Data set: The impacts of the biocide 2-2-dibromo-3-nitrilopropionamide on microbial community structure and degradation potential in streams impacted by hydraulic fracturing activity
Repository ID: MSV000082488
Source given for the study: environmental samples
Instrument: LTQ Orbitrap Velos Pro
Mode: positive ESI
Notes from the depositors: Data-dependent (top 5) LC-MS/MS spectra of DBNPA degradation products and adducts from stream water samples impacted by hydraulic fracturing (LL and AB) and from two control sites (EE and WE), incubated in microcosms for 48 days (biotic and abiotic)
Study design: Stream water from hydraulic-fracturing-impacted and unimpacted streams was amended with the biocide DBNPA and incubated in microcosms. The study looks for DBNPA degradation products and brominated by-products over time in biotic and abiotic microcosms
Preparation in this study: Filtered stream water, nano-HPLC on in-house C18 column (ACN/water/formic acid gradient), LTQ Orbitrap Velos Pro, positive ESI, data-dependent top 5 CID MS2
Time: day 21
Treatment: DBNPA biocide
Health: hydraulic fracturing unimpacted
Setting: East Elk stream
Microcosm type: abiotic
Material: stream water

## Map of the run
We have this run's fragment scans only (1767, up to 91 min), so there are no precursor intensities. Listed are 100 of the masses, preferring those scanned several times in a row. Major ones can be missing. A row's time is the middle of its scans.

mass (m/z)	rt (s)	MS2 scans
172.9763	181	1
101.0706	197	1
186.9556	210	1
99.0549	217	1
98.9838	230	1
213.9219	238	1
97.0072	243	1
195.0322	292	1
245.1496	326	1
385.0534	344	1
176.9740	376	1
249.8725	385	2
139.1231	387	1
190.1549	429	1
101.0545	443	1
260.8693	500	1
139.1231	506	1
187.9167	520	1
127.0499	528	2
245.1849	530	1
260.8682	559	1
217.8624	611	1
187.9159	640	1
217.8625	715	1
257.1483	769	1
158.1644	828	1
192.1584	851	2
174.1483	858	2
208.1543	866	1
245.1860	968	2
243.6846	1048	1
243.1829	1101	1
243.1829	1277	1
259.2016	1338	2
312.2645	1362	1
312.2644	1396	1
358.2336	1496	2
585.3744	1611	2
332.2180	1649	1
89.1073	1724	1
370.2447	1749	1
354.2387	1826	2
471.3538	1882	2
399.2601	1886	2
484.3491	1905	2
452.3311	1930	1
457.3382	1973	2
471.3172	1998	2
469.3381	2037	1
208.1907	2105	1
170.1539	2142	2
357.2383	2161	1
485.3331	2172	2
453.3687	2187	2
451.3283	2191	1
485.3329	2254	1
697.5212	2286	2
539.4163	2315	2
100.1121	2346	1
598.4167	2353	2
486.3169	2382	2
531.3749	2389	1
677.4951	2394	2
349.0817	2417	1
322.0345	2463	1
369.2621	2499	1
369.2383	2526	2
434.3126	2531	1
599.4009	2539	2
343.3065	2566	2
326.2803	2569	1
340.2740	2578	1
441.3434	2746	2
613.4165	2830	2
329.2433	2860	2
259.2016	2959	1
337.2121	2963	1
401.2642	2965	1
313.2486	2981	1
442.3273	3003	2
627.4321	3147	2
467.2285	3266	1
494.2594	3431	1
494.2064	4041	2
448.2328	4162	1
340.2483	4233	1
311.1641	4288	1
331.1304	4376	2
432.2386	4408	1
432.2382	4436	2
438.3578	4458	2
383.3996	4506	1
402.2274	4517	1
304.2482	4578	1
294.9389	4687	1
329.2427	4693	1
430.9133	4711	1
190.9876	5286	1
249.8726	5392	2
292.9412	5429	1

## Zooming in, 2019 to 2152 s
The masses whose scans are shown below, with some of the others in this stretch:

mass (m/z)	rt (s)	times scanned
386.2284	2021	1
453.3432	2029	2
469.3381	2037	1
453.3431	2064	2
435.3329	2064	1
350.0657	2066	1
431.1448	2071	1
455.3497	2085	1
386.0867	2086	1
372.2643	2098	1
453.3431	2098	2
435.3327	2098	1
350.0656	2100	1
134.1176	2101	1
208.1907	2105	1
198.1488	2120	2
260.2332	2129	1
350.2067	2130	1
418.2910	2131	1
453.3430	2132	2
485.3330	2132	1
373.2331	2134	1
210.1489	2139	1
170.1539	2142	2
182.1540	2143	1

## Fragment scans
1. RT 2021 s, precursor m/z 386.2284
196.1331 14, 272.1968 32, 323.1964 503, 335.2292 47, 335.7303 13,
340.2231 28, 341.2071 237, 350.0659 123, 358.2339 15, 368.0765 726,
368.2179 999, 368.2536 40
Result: Neutral losses: H2O to 368.2179, CH3NO to 341.2071.

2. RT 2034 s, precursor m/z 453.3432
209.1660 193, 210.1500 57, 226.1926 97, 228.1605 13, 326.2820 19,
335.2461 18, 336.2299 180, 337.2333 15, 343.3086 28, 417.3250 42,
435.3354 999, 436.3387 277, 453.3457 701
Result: Tentatively O=C1CCCCC(=O)NCCCCCCNC(=O)CCCCC(=O)NCCCCCCN1 (C24H44N4O4, [M+H]+). Confidence 0.65. Class: Lactams.
Annotated peaks: 209.1660: C12H21N2O+; 210.1500: C12H20NO2+; 417.3250: C24H41N4O2+ (2 H2O lost); 435.3354: C24H43N4O3+ (H2O lost); 453.3457: C24H45N4O4+ (precursor)
Structure candidates for C24H44N4O4 [M+H]+, most likely first: O=C1CCCCC(=O)NCCCCCCNC(=O)CCCCC(=O)NCCCCCCN1: 65%; O=C1CCCCCNC(=O)CCCCCNC(=O)CCCCCNC(=O)CCCCCN1: 8%; not listed: 27%

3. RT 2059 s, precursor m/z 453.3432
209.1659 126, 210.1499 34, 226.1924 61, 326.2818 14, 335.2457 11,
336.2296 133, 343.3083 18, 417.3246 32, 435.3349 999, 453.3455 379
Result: Tentatively O=C1CCCCC(=O)NCCCCCCNC(=O)CCCCC(=O)NCCCCCCN1 (C24H44N4O4, [M+H]+). Confidence 0.64. Class: Lactams.
Annotated peaks: 209.1659: C12H21N2O+; 226.1924: C12H24N3O+; 435.3349: C24H43N4O3+ (H2O lost); 453.3455: C24H45N4O4+ (precursor)
Structure candidates for C24H44N4O4 [M+H]+, most likely first: O=C1CCCCC(=O)NCCCCCCNC(=O)CCCCC(=O)NCCCCCCN1: 64%; O=C1CCCCCNC(=O)CCCCCNC(=O)CCCCCNC(=O)CCCCCN1: 8%; not listed: 28%

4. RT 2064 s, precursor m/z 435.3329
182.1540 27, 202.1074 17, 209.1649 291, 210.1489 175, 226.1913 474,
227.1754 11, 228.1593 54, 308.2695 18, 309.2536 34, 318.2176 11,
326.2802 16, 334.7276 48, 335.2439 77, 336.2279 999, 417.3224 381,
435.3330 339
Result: Ion formula probably C24H43N4O3+. This ion alone may not settle the call. Confidence 0.69.
Annotated peaks: 209.1649: C12H21N2O+; 210.1489: C12H20NO2+; 226.1913: C12H24N3O+; 228.1593: C12H22NO3+; 335.2439: C18H31N4O2+ (C6H12O lost); 336.2279: C18H30N3O3+ (C6H13N lost); 417.3224: C24H41N4O2+ (H2O lost); 435.3330: C24H43N4O3+ (precursor)

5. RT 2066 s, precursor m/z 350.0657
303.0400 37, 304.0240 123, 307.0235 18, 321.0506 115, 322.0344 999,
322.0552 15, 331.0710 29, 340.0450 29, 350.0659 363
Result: Neutral losses: C2H4 to 322.0344, C2H6O to 304.0240.

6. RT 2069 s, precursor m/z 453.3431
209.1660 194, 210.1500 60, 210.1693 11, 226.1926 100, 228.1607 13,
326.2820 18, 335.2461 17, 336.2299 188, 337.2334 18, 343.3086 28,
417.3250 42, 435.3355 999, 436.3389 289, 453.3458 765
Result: Tentatively O=C1CCCCC(=O)NCCCCCCNC(=O)CCCCC(=O)NCCCCCCN1 (C24H44N4O4, [M+H]+). Confidence 0.65. Class: Lactams.
Annotated peaks: 209.1660: C12H21N2O+; 210.1500: C12H20NO2+; 417.3250: C24H41N4O2+ (2 H2O lost); 435.3355: C24H43N4O3+ (H2O lost); 453.3458: C24H45N4O4+ (precursor)
Structure candidates for C24H44N4O4 [M+H]+, most likely first: O=C1CCCCC(=O)NCCCCCCNC(=O)CCCCC(=O)NCCCCCCN1: 65%; O=C1CCCCCNC(=O)CCCCCNC(=O)CCCCCNC(=O)CCCCCN1: 8%; not listed: 27%

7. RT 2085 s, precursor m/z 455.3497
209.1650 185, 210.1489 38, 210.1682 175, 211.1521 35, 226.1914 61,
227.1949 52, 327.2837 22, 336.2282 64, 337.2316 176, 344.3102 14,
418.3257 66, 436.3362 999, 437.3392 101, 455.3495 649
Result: Ion formula probably C24H45N4O4+. The selected precursor is its M+2 isotope peak.

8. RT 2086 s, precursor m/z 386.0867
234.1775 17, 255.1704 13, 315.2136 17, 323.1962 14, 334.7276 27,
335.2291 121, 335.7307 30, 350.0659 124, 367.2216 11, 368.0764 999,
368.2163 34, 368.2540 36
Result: Ion formula probably C19H16NO8+. Confidence 0.58.
Annotated peaks: 350.0659: C19H12NO6+ (2 H2O lost); 368.0764: C19H14NO7+ (H2O lost)

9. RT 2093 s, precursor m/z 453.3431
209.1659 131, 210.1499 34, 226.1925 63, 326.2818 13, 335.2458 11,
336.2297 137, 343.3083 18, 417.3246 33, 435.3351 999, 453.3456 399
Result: Tentatively O=C1CCCCC(=O)NCCCCCCNC(=O)CCCCC(=O)NCCCCCCN1 (C24H44N4O4, [M+H]+). Confidence 0.64. Class: Lactams.
Annotated peaks: 209.1659: C12H21N2O+; 435.3351: C24H43N4O3+ (H2O lost); 453.3456: C24H45N4O4+ (precursor)
Structure candidates for C24H44N4O4 [M+H]+, most likely first: O=C1CCCCC(=O)NCCCCCCNC(=O)CCCCC(=O)NCCCCCCN1: 64%; O=C1CCCCCNC(=O)CCCCCNC(=O)CCCCCNC(=O)CCCCCN1: 8%; not listed: 28%

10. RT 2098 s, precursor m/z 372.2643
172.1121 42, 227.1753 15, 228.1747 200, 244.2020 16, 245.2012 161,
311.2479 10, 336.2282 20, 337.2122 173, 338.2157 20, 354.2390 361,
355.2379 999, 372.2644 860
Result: Likely formula C22H33N3O2 ([M+H]+, ion C22H34N3O2+). Confidence 0.85.
Annotated peaks: 172.1121: C12H14N+; 228.1747: C16H22N+ (C6H12N2O2 lost); 245.2012: C16H25N2+ (C6H9NO2 lost); 355.2379: C22H31N2O2+ (NH3 lost); 372.2644: C22H34N3O2+ (precursor)

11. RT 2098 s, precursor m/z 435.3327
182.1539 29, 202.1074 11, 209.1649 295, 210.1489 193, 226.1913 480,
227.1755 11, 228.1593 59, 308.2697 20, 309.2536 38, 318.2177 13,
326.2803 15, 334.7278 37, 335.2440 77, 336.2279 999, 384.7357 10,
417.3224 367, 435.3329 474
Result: Ion formula probably C24H43N4O3+. This ion alone may not settle the call. Confidence 0.86.
Annotated peaks: 209.1649: C12H21N2O+; 210.1489: C12H20NO2+; 226.1913: C12H24N3O+; 228.1593: C12H22NO3+; 335.2440: C18H31N4O2+ (C6H12O lost); 336.2279: C18H30N3O3+ (C6H13N lost); 417.3224: C24H41N4O2+ (H2O lost); 435.3329: C24H43N4O3+ (precursor)

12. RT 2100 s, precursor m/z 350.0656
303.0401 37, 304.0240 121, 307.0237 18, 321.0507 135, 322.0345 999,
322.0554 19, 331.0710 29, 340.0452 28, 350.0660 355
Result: Neutral losses: C2H4 to 322.0345, C2H6O to 304.0240.

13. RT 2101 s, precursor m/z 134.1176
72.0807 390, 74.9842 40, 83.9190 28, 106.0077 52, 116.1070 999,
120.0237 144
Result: Likely formula C6H15NO2 ([M+H]+, ion C6H16NO2+). Confidence 0.98. Class: Organonitrogen compounds.
Annotated peaks: 72.0807: C4H10N+ (C2H6O2 lost); 116.1070: C6H14NO+ (H2O lost)

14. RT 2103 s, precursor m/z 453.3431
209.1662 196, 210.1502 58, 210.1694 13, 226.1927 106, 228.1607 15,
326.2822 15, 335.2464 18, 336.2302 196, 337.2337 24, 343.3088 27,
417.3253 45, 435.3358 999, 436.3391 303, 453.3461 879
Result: Tentatively O=C1CCCCC(=O)NCCCCCCNC(=O)CCCCC(=O)NCCCCCCN1 (C24H44N4O4, [M+H]+). Confidence 0.65. Class: Lactams.
Annotated peaks: 209.1662: C12H21N2O+; 210.1502: C12H20NO2+; 417.3253: C24H41N4O2+ (2 H2O lost); 435.3358: C24H43N4O3+ (H2O lost); 453.3461: C24H45N4O4+ (precursor)
Structure candidates for C24H44N4O4 [M+H]+, most likely first: O=C1CCCCC(=O)NCCCCCCNC(=O)CCCCC(=O)NCCCCCCN1: 65%; O=C1CCCCCNC(=O)CCCCCNC(=O)CCCCCNC(=O)CCCCCN1: 8%; not listed: 27%

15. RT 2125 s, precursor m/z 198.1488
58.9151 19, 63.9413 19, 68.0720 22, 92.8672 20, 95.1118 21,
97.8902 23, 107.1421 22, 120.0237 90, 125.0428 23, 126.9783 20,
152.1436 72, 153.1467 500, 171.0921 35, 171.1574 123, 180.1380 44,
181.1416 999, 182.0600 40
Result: Ion formula C11H20NO2+; adduct and structure open. Much of the strong signal is not assigned to this ion.

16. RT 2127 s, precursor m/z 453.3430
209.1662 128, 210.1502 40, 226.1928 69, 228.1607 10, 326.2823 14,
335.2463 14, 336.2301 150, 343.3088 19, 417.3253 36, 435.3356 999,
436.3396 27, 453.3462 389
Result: Tentatively O=C1CCCCC(=O)NCCCCCCNC(=O)CCCCC(=O)NCCCCCCN1 (C24H44N4O4, [M+H]+). Confidence 0.65. Class: Lactams.
Annotated peaks: 209.1662: C12H21N2O+; 210.1502: C12H20NO2+; 435.3356: C24H43N4O3+ (H2O lost); 453.3462: C24H45N4O4+ (precursor)
Structure candidates for C24H44N4O4 [M+H]+, most likely first: O=C1CCCCC(=O)NCCCCCCNC(=O)CCCCC(=O)NCCCCCCN1: 65%; O=C1CCCCCNC(=O)CCCCCNC(=O)CCCCCNC(=O)CCCCCN1: 8%; not listed: 27%

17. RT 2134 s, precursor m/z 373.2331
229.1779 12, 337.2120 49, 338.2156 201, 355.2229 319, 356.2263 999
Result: Ion formula probably C18H33N2O6+. Much of the strong signal is not assigned to this ion.

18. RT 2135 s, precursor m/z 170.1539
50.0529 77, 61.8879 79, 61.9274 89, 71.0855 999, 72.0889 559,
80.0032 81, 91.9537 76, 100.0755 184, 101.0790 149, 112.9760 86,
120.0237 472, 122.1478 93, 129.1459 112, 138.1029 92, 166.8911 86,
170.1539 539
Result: Likely formula C10H19NO ([M+H]+, ion C10H20NO+).

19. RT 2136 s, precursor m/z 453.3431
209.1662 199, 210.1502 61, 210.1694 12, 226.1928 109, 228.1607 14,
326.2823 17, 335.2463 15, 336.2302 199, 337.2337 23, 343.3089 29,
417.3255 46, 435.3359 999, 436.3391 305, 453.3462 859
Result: Tentatively O=C1CCCCC(=O)NCCCCCCNC(=O)CCCCC(=O)NCCCCCCN1 (C24H44N4O4, [M+H]+). Confidence 0.65. Class: Lactams.
Annotated peaks: 209.1662: C12H21N2O+; 210.1502: C12H20NO2+; 435.3359: C24H43N4O3+ (H2O lost); 453.3462: C24H45N4O4+ (precursor)
Structure candidates for C24H44N4O4 [M+H]+, most likely first: O=C1CCCCC(=O)NCCCCCCNC(=O)CCCCC(=O)NCCCCCCN1: 65%; O=C1CCCCCNC(=O)CCCCCNC(=O)CCCCCNC(=O)CCCCCN1: 8%; not listed: 27%

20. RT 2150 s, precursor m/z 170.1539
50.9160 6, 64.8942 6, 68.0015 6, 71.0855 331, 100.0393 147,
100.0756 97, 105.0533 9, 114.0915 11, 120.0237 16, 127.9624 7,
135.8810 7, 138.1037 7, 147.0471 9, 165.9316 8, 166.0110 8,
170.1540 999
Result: Ion formula C10H20NO+; adduct and structure open. May be an in-source fragment. Confidence 0.96.
Annotated peaks: 71.0855: C5H11+ (C5H9NO lost); 100.0756: C5H10NO+ (C5H10 lost); 170.1540: C10H20NO+ (precursor)

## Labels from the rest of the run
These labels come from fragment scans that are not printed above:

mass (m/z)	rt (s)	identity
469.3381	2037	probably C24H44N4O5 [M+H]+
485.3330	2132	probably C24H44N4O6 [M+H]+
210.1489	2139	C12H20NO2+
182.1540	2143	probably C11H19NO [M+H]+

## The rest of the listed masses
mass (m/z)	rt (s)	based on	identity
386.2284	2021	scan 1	not assigned
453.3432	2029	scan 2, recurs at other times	tentatively O=C1CCCCC(=O)NCCCCCCNC(=O)CCCCC(=O)NCCCCCCN1, C24H44N4O4 [M+H]+, usually a lab contaminant (perhaps background, or a peak's tail)
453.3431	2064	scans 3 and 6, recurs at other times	tentatively O=C1CCCCC(=O)NCCCCCCNC(=O)CCCCC(=O)NCCCCCCN1, C24H44N4O4 [M+H]+, usually a lab contaminant (perhaps background, or a peak's tail)
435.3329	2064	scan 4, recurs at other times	tentatively C24H43N4O3+ (perhaps background, or a peak's tail)
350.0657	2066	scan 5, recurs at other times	not assigned (perhaps background, or a peak's tail)
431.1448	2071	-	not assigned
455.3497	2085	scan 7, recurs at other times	perhaps an isotope peak of C24H45N4O4+ (perhaps background, or a peak's tail)
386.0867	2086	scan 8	tentatively C19H16NO8+
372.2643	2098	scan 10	probably C22H33N3O2 [M+H]+
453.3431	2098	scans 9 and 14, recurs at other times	tentatively O=C1CCCCC(=O)NCCCCCCNC(=O)CCCCC(=O)NCCCCCCN1, C24H44N4O4 [M+H]+, usually a lab contaminant (perhaps background, or a peak's tail)
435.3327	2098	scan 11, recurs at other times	tentatively C24H43N4O3+ (perhaps background, or a peak's tail)
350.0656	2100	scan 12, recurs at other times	not assigned (perhaps background, or a peak's tail)
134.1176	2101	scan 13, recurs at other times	probably C6H15NO2 [M+H]+ (perhaps background, or a peak's tail)
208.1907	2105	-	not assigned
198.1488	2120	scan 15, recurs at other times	probably C11H20NO2+ (the spectrum may be mixed) (perhaps background, or a peak's tail)
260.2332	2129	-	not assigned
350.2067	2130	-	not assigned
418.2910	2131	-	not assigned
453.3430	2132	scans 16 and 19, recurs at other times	tentatively O=C1CCCCC(=O)NCCCCCCNC(=O)CCCCC(=O)NCCCCCCN1, C24H44N4O4 [M+H]+, usually a lab contaminant (perhaps background, or a peak's tail)
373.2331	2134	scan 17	tentatively C18H33N2O6+ (the spectrum may be mixed)
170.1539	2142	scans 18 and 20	probably C10H19NO [M+H]+